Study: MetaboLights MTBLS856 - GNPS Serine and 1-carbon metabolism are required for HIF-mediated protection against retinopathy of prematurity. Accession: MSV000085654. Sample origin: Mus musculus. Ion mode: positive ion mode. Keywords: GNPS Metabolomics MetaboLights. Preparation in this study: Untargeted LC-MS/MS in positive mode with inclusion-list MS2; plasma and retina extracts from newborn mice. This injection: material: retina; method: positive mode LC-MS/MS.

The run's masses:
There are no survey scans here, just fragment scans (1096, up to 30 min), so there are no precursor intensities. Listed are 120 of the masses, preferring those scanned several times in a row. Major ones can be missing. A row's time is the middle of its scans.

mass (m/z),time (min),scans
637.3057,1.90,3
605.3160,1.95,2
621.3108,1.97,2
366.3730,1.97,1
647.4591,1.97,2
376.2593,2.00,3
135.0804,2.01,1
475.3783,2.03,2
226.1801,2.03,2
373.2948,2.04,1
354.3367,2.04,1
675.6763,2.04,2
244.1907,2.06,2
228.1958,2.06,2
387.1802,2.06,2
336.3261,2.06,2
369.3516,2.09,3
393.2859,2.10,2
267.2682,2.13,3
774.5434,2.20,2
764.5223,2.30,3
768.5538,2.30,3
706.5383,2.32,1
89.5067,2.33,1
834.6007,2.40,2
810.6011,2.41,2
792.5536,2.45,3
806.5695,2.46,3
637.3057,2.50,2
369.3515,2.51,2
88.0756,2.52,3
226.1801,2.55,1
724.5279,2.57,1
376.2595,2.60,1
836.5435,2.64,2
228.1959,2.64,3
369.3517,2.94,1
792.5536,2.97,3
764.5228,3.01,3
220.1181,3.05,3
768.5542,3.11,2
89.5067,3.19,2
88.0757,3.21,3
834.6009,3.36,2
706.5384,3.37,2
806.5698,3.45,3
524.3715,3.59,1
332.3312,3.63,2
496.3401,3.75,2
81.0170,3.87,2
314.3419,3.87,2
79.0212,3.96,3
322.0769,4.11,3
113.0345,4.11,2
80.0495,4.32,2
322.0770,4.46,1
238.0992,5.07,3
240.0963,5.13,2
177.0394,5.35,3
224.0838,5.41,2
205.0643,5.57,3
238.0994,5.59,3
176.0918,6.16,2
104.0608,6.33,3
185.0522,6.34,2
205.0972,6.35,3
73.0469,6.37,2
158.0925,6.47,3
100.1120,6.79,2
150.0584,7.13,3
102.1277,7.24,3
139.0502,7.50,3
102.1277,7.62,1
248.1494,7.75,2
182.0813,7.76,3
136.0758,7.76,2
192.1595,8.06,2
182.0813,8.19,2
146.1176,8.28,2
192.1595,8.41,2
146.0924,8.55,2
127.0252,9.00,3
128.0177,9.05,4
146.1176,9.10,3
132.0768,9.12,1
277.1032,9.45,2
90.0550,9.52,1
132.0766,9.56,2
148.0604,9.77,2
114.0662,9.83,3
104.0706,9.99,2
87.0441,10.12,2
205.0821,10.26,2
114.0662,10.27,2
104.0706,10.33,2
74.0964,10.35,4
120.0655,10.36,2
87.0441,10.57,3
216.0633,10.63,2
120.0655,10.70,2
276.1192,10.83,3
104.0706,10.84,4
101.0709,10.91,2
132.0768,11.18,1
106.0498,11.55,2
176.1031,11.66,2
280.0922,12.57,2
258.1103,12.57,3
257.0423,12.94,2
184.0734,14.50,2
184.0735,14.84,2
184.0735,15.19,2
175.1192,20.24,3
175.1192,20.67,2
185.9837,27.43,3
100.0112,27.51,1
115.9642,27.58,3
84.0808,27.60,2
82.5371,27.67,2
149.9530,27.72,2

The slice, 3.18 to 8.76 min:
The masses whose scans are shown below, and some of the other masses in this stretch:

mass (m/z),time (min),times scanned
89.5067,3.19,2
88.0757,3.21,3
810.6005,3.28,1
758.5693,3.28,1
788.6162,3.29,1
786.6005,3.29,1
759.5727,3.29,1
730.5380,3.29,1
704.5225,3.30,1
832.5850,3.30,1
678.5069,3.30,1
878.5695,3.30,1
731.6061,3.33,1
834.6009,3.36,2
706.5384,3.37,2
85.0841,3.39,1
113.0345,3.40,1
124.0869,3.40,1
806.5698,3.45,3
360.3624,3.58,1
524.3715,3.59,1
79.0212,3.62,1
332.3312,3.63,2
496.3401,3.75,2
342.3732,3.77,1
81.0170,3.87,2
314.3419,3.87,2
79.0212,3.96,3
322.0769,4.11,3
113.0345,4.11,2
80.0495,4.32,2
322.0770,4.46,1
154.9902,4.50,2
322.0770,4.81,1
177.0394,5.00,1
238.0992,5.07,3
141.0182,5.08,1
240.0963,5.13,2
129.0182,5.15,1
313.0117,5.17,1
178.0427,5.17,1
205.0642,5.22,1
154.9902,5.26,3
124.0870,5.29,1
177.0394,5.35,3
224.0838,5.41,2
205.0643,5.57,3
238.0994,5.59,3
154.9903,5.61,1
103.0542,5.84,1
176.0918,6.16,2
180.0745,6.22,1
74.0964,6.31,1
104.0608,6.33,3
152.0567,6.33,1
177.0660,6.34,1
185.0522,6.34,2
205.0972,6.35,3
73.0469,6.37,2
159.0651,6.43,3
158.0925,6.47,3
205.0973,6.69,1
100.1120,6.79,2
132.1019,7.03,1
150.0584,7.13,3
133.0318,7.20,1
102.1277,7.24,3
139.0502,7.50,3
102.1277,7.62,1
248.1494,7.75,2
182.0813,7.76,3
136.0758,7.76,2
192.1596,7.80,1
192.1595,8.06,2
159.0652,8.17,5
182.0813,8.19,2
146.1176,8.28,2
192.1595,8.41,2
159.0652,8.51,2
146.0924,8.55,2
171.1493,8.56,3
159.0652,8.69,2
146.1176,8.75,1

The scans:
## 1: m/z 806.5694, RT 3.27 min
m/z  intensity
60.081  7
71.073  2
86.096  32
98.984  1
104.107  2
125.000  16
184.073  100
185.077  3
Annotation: [M+H]+ of PC 38:6, C46H80NO8P (rule-based lipid annotation).
Peaks: 184.073 = C5H15NO4P+; 125.000 = C2H6O4P+; 86.096 = C5H12N+; 60.081 = C3H10N+

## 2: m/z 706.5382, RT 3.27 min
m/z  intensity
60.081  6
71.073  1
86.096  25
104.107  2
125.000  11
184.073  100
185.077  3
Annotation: phosphatidylcholine; PC 30:0; C38H76NO8P; [M+H]+.
Peaks: 184.073 = C5H15NO4P+; 125.000 = C2H6O4P+; 86.096 = C5H12N+; 60.081 = C3H10N+

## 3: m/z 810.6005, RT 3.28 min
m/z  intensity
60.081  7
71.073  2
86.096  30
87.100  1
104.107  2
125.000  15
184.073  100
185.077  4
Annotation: phosphatidylcholine; PC 38:4; C46H84NO8P; [M+H]+.
Peaks: 184.073 = C5H15NO4P+; 125.000 = C2H6O4P+; 86.096 = C5H12N+; 60.081 = C3H10N+

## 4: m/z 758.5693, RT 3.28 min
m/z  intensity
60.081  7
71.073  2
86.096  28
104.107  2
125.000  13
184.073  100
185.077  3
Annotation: phosphatidylcholine; PC 34:2; C42H80NO8P; [M+H]+. Sum composition; the individual chains are not resolved.
Peaks: 184.073 = C5H15NO4P+; 125.000 = C2H6O4P+; 86.096 = C5H12N+; 60.081 = C3H10N+

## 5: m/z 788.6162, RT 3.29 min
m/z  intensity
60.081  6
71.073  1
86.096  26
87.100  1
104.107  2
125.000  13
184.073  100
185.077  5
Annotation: Lipid: PC 36:1 (C44H86NO8P, [M+H]+).
Peaks: 184.073 = C5H15NO4P+; 125.000 = C2H6O4P+; 86.096 = C5H12N+; 60.081 = C3H10N+

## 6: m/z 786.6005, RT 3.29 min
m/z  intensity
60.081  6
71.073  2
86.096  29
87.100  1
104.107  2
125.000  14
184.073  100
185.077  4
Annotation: phosphatidylcholine; PC 36:2; C44H84NO8P; [M+H]+.
Peaks: 184.073 = C5H15NO4P+; 125.000 = C2H6O4P+; 86.096 = C5H12N+; 60.081 = C3H10N+

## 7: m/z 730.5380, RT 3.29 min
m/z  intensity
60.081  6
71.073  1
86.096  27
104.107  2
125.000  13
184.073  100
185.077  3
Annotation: phosphatidylcholine; PC 32:2; C40H76NO8P; [M+H]+.
Peaks: 184.073 = C5H15NO4P+; 125.000 = C2H6O4P+; 86.096 = C5H12N+; 60.081 = C3H10N+

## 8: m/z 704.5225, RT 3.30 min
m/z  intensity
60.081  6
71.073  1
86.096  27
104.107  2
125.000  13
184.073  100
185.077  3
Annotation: Fragments are those of a phosphatidylcholine. Mass fits PC 30:1, C38H74NO8P, as [M+H]+.
Peaks: 184.073 = C5H15NO4P+; 125.000 = C2H6O4P+; 86.096 = C5H12N+; 60.081 = C3H10N+

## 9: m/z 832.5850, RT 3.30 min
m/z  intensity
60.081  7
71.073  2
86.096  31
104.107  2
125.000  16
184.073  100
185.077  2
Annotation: Elutes with scan 3, and together they fit one molecule, C46H84NO8P, as [M+H]+ there and [M+Na]+ here. Without that clue: Level 3: PC 40:7 | C48H82NO8P | [M+H]+.
Peaks: 184.073 = C5H15NO4P+; 125.000 = C2H6O4P+; 86.096 = C5H12N+; 60.081 = C3H10N+

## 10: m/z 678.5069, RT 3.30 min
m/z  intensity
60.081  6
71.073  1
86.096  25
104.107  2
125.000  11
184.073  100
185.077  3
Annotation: [M+H]+ of PC 28:0, C36H72NO8P (rule-based lipid annotation).
Peaks: 184.073 = C5H15NO4P+; 125.000 = C2H6O4P+; 86.096 = C5H12N+; 60.081 = C3H10N+

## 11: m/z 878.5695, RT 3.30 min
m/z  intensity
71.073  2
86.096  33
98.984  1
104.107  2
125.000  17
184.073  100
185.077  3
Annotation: Level 3: PC 44:12 | C52H80NO8P | [M+H]+. Sum composition; the individual chains are not resolved.
Peaks: 184.073 = C5H15NO4P+; 125.000 = C2H6O4P+; 86.096 = C5H12N+

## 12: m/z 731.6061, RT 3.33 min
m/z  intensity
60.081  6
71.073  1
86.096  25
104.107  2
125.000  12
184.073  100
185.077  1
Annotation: sphingomyelin; SM 36:1;O2; C41H83N2O6P; [M+H]+.
Peaks: 184.073 = C5H15NO4P+; 125.000 = C2H6O4P+; 86.096 = C5H12N+; 60.081 = C3H10N+

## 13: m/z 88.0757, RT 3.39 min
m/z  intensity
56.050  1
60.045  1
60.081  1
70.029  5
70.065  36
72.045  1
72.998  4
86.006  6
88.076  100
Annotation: Likely formula C4H9NO ([M+H]+, ion C4H10NO+). Estimated probability 0.91.
Ranked candidates for C4H9NO [M+H]+: 3-iminobutan-2-ol, CC(=N)C(C)O 0.06; 4-iminobutan-2-ol, CC(O)CC=N 0.06; 4-iminobutan-1-ol, N=CCCCO 0.05; not listed 0.83
Peaks: 88.076 = C4H10NO+ (precursor); 70.065 = C4H8N+

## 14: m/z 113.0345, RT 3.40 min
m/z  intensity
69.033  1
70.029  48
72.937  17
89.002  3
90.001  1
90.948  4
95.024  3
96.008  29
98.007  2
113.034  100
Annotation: [M+H]+ of Uracil (C4H4N2O2); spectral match. c1(=O)[nH]ccc(=O)[nH]1.
Peaks: 113.034 = C4H5N2O2+ (precursor); 96.008 = C4H2NO2+; 95.024 = C4H3N2O+; 70.029 = C3H4NO+

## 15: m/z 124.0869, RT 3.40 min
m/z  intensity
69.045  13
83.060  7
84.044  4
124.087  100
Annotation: Ion formula C6H10N3+; adduct and structure open. Estimated probability 1.00.
Peaks: 124.087 = C6H10N3+ (precursor); 83.060 = C4H7N2+; 69.045 = C3H5N2+

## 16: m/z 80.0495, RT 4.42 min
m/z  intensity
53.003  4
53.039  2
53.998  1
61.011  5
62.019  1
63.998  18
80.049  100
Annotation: Ion formula probably C5H6N+.

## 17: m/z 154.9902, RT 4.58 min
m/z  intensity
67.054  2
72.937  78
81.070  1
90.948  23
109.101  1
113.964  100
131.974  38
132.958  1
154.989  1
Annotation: Likely inorganic or metal-containing ion. Estimated probability 0.80.

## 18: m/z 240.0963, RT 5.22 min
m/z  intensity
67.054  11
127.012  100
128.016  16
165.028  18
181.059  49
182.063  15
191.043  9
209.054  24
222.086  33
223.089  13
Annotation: Ion formula C13H17ClNO+; adduct and structure open. The selected precursor is its M+2 isotope peak.

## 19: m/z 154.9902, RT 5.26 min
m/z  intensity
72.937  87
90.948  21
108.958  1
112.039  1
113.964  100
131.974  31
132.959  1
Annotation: Likely inorganic or metal-containing ion. Estimated probability 0.80.

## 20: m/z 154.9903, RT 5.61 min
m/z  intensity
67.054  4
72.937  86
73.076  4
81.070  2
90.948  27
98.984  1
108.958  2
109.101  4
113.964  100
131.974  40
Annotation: Likely inorganic or metal-containing ion. Estimated probability 0.80.

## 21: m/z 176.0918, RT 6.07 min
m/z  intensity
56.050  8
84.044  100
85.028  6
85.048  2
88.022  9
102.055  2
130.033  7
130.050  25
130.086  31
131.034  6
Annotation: Likely Poly(gamma-ethyl L-glutamate), CCOC(=O)CCC(N)C(=O)O (C7H13NO4, [M+H]+). Estimated probability 0.76.
Ranked candidates for C7H13NO4 [M+H]+: Poly(gamma-ethyl L-glutamate), CCOC(=O)CCC(N)C(=O)O 0.76; not listed 0.24
Peaks: 131.034 = C5H7O4+; 130.086 = C6H12NO2+; 130.050 = C5H8NO3+; 85.028 = C4H5O2+; 84.044 = C4H6NO+; 56.050 = C3H6N+

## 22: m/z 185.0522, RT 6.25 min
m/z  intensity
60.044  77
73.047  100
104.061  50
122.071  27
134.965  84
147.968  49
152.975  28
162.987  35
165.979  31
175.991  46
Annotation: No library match. No formula scored well.

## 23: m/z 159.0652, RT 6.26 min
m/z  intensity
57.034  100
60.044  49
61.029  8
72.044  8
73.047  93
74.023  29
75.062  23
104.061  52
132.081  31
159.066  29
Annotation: Ion formula probably C7H11O4+. Some main peaks are unassigned, so the spectrum may be mixed.

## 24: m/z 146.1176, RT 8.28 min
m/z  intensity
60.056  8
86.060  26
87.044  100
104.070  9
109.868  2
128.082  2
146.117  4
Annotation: Ion formula C7H16NO2+; adduct and structure open. Estimated probability 1.00.
Peaks: 146.117 = C7H16NO2+ (precursor); 104.070 = C4H10NO2+; 87.044 = C4H7O2+; 86.060 = C4H8NO+

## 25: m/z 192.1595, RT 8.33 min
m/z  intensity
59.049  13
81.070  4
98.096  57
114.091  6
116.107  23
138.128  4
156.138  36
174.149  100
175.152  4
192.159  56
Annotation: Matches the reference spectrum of Triisopropanolamine. Formula C9H21NO3, ion [M+H]+, structure CC(O)CN(CC(C)O)CC(C)O.
Peaks: 192.159 = C9H22NO3+ (precursor); 174.149 = C9H20NO2+; 156.138 = C9H18NO+; 138.128 = C9H16N+; 116.107 = C6H14NO+; 114.091 = C6H12NO+; 98.096 = C6H12N+; 81.070 = C6H9+; 59.049 = C3H7O+

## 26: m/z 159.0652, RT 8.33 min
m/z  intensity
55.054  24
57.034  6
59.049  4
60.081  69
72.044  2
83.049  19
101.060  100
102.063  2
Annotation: Ion formula C7H11O4+; adduct and structure open. Estimated probability 0.92.
Peaks: 101.060 = C5H9O2+; 83.049 = C5H7O+; 59.049 = C3H7O+; 57.034 = C3H5O+; 55.054 = C4H7+

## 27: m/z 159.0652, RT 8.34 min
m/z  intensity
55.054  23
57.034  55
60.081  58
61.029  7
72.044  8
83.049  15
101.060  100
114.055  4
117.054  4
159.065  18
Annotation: Ion formula C7H11O4+; adduct and structure open. Estimated probability 0.92.
Peaks: 159.065 = C7H11O4+ (precursor); 101.060 = C5H9O2+; 83.049 = C5H7O+; 61.029 = C2H5O2+; 57.034 = C3H5O+; 55.054 = C4H7+

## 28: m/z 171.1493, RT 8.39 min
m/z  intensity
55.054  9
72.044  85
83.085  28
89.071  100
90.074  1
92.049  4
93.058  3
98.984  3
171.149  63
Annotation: Likely formula C9H18N2O ([M+H]+, ion C9H19N2O+). Estimated probability 0.90.
Ranked candidates for C9H18N2O [M+H]+: 3-Cyclohexyl-1,1-dimethylurea, CN(C)C(=O)NC1CCCCC1 0.28; not listed 0.72
Peaks: 171.149 = C9H19N2O+ (precursor); 89.071 = C3H9N2O+; 83.085 = C6H11+; 72.044 = C3H6NO+; 55.054 = C4H7+

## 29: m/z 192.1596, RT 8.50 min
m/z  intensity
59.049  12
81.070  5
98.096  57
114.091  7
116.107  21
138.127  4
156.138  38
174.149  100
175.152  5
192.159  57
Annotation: C9H21NO3, seen as [M+H]+. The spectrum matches Triisopropanolamine, CC(O)CN(CC(C)O)CC(C)O (MSI level 2).
Peaks: 192.159 = C9H22NO3+ (precursor); 174.149 = C9H20NO2+; 156.138 = C9H18NO+; 138.127 = C9H16N+; 116.107 = C6H14NO+; 114.091 = C6H12NO+; 98.096 = C6H12N+; 81.070 = C6H9+; 59.049 = C3H7O+

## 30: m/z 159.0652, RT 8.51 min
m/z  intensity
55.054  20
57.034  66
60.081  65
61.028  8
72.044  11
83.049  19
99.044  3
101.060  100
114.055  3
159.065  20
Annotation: Ion formula C7H11O4+; adduct and structure open. Estimated probability 0.92.
Peaks: 159.065 = C7H11O4+ (precursor); 101.060 = C5H9O2+; 83.049 = C5H7O+; 61.028 = C2H5O2+; 57.034 = C3H5O+; 55.054 = C4H7+

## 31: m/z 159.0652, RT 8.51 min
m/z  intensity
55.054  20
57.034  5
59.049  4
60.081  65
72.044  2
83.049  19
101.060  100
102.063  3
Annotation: Ion formula C7H11O4+; adduct and structure open. Estimated probability 0.92.
Peaks: 101.060 = C5H9O2+; 83.049 = C5H7O+; 57.034 = C3H5O+; 55.054 = C4H7+

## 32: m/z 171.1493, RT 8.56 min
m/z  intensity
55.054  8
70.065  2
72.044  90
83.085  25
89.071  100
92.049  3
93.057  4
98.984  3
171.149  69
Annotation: Likely formula C9H18N2O ([M+H]+, ion C9H19N2O+). Estimated probability 0.91.
Ranked candidates for C9H18N2O [M+H]+: 3-Cyclohexyl-1,1-dimethylurea, CN(C)C(=O)NC1CCCCC1 0.28; not listed 0.72
Peaks: 171.149 = C9H19N2O+ (precursor); 89.071 = C3H9N2O+; 83.085 = C6H11+; 72.044 = C3H6NO+; 55.054 = C4H7+

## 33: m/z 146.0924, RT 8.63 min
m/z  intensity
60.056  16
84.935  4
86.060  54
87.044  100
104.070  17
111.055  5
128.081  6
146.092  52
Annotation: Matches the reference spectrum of 4-guanidinobutanoic acid. Formula C5H11N3O2, ion [M+H]+, structure N=C(N)NCCCC(=O)O.
Peaks: 146.092 = C5H12N3O2+ (precursor); 128.081 = C5H10N3O+; 111.055 = C5H7N2O+; 104.070 = C4H10NO2+; 87.044 = C4H7O2+ from *CCCC(=O)O; 86.060 = C4H8NO+

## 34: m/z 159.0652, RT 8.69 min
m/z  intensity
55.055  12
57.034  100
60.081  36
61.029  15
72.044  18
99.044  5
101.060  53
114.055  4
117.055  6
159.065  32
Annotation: Ion formula C7H11O4+; adduct and structure open. Estimated probability 0.92.
Peaks: 159.065 = C7H11O4+ (precursor); 117.055 = C5H9O3+; 101.060 = C5H9O2+; 99.044 = C5H7O2+; 61.029 = C2H5O2+; 57.034 = C3H5O+; 55.055 = C4H7+

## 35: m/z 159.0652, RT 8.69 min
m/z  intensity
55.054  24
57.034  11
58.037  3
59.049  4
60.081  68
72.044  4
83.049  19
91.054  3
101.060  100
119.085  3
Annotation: Ion formula C7H11O4+; adduct and structure open. Estimated probability 0.92.
Peaks: 101.060 = C5H9O2+; 83.049 = C5H7O+; 59.049 = C3H7O+; 57.034 = C3H5O+; 55.054 = C4H7+

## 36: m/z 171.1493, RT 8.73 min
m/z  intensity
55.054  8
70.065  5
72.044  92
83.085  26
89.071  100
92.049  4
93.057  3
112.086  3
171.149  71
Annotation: Likely formula C9H18N2O ([M+H]+, ion C9H19N2O+). Estimated probability 0.91.
Ranked candidates for C9H18N2O [M+H]+: 3-Cyclohexyl-1,1-dimethylurea, CN(C)C(=O)NC1CCCCC1 0.28; not listed 0.72
Peaks: 171.149 = C9H19N2O+ (precursor); 89.071 = C3H9N2O+; 83.085 = C6H11+; 72.044 = C3H6NO+; 70.065 = C4H8N+; 55.054 = C4H7+

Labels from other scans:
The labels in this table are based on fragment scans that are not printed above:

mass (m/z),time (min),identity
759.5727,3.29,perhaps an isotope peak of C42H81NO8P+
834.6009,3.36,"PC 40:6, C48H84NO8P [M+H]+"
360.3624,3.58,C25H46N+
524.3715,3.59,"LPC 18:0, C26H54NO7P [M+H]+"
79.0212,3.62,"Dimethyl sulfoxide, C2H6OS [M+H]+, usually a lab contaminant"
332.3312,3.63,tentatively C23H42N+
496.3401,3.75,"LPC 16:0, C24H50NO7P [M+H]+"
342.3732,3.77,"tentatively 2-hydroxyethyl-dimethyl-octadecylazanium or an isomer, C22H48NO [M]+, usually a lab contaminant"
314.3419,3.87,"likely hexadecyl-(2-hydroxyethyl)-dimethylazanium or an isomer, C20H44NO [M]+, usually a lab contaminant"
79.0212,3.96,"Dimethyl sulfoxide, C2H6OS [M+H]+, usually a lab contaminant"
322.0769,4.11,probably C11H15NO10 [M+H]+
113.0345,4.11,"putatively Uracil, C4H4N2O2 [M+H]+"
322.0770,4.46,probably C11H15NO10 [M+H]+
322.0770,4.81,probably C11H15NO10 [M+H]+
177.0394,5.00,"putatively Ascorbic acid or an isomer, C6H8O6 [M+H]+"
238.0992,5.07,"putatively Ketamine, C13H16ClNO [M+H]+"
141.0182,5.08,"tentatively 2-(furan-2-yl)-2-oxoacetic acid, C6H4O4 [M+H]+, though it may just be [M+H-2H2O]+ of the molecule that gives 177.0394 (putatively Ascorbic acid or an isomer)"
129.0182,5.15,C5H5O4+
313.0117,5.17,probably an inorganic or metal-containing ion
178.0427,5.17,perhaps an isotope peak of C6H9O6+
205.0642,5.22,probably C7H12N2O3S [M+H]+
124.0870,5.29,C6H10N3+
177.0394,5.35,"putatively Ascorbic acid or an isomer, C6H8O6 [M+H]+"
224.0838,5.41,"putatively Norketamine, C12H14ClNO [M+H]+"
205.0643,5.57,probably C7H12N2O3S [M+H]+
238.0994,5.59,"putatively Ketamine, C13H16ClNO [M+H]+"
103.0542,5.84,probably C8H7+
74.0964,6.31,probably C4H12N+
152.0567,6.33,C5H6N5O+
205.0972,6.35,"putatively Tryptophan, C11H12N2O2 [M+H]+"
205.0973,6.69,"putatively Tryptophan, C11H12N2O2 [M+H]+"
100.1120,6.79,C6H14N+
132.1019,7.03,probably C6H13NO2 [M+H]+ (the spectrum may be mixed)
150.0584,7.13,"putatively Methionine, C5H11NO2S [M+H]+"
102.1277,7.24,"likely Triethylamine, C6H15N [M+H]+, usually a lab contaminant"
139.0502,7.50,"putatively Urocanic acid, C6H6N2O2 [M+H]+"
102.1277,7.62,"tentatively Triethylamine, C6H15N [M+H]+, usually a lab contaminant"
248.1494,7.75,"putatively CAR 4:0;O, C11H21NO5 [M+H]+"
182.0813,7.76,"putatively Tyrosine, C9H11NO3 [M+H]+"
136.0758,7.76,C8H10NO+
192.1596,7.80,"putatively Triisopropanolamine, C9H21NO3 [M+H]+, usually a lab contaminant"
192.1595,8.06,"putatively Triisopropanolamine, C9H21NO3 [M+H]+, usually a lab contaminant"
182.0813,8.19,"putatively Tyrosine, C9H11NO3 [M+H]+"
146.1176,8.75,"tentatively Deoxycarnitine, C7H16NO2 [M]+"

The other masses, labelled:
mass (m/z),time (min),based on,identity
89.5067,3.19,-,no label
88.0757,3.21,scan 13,probably C4H9NO [M+H]+
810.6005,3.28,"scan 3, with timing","PC 38:4, C46H84NO8P [M+H]+, though it may just be [M+Na]+ of the molecule that gives 788.6162 (PC 36:1)"
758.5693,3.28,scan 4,"PC 34:2, C42H80NO8P [M+H]+"
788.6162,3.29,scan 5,"PC 36:1, C44H86NO8P [M+H]+"
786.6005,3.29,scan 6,"PC 36:2, C44H84NO8P [M+H]+"
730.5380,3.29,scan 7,"PC 32:2, C40H76NO8P [M+H]+"
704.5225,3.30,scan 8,"PC 30:1, C38H74NO8P [M+H]+"
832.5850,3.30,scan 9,"PC 40:7, C48H82NO8P [M+H]+"
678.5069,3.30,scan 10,"PC 28:0, C36H72NO8P [M+H]+"
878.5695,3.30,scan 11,"PC 44:12, C52H80NO8P [M+H]+"
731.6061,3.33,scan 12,"SM 36:1;O2, C41H83N2O6P [M+H]+"
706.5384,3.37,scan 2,"PC 30:0, C38H76NO8P [M+H]+"
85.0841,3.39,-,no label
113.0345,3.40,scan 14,"putatively Uracil, C4H4N2O2 [M+H]+"
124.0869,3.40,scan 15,C6H10N3+
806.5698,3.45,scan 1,"PC 38:6, C46H80NO8P [M+H]+"
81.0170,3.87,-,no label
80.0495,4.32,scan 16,tentatively C5H6N+
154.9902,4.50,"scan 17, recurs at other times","probably an inorganic or metal-containing ion (perhaps background, or a peak's tail)"
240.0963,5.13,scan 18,perhaps an isotope peak of C13H17ClNO+
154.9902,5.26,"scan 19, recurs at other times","probably an inorganic or metal-containing ion (perhaps background, or a peak's tail)"
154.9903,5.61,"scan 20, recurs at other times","probably an inorganic or metal-containing ion (perhaps background, or a peak's tail)"
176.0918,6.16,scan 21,"likely Poly(gamma-ethyl L-glutamate), C7H13NO4 [M+H]+"
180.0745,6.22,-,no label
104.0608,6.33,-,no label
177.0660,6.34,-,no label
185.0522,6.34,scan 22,no label
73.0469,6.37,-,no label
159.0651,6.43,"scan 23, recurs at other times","tentatively C7H11O4+ (the spectrum may be mixed) (perhaps background, or a peak's tail)"
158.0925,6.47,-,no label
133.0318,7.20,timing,probably [M+H-NH3]+ of the molecule that gives 150.0584 (putatively Methionine)
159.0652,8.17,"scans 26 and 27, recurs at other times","C7H11O4+ (perhaps background, or a peak's tail)"
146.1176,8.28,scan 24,C7H16NO2+
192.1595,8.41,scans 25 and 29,"putatively Triisopropanolamine, C9H21NO3 [M+H]+, usually a lab contaminant"
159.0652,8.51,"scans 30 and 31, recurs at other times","C7H11O4+ (perhaps background, or a peak's tail)"
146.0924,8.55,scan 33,"putatively 4-guanidinobutanoic acid, C5H11N3O2 [M+H]+"
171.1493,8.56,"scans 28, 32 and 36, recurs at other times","probably C9H18N2O [M+H]+ (perhaps background, or a peak's tail)"
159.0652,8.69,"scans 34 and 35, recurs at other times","C7H11O4+ (perhaps background, or a peak's tail)"

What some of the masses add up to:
- At 7.13 min, 2 masses probably come from one molecule, putatively Methionine (C5H11NO2S): 150.0584 [M+H]+ and 133.0318 [M+H-NH3]+.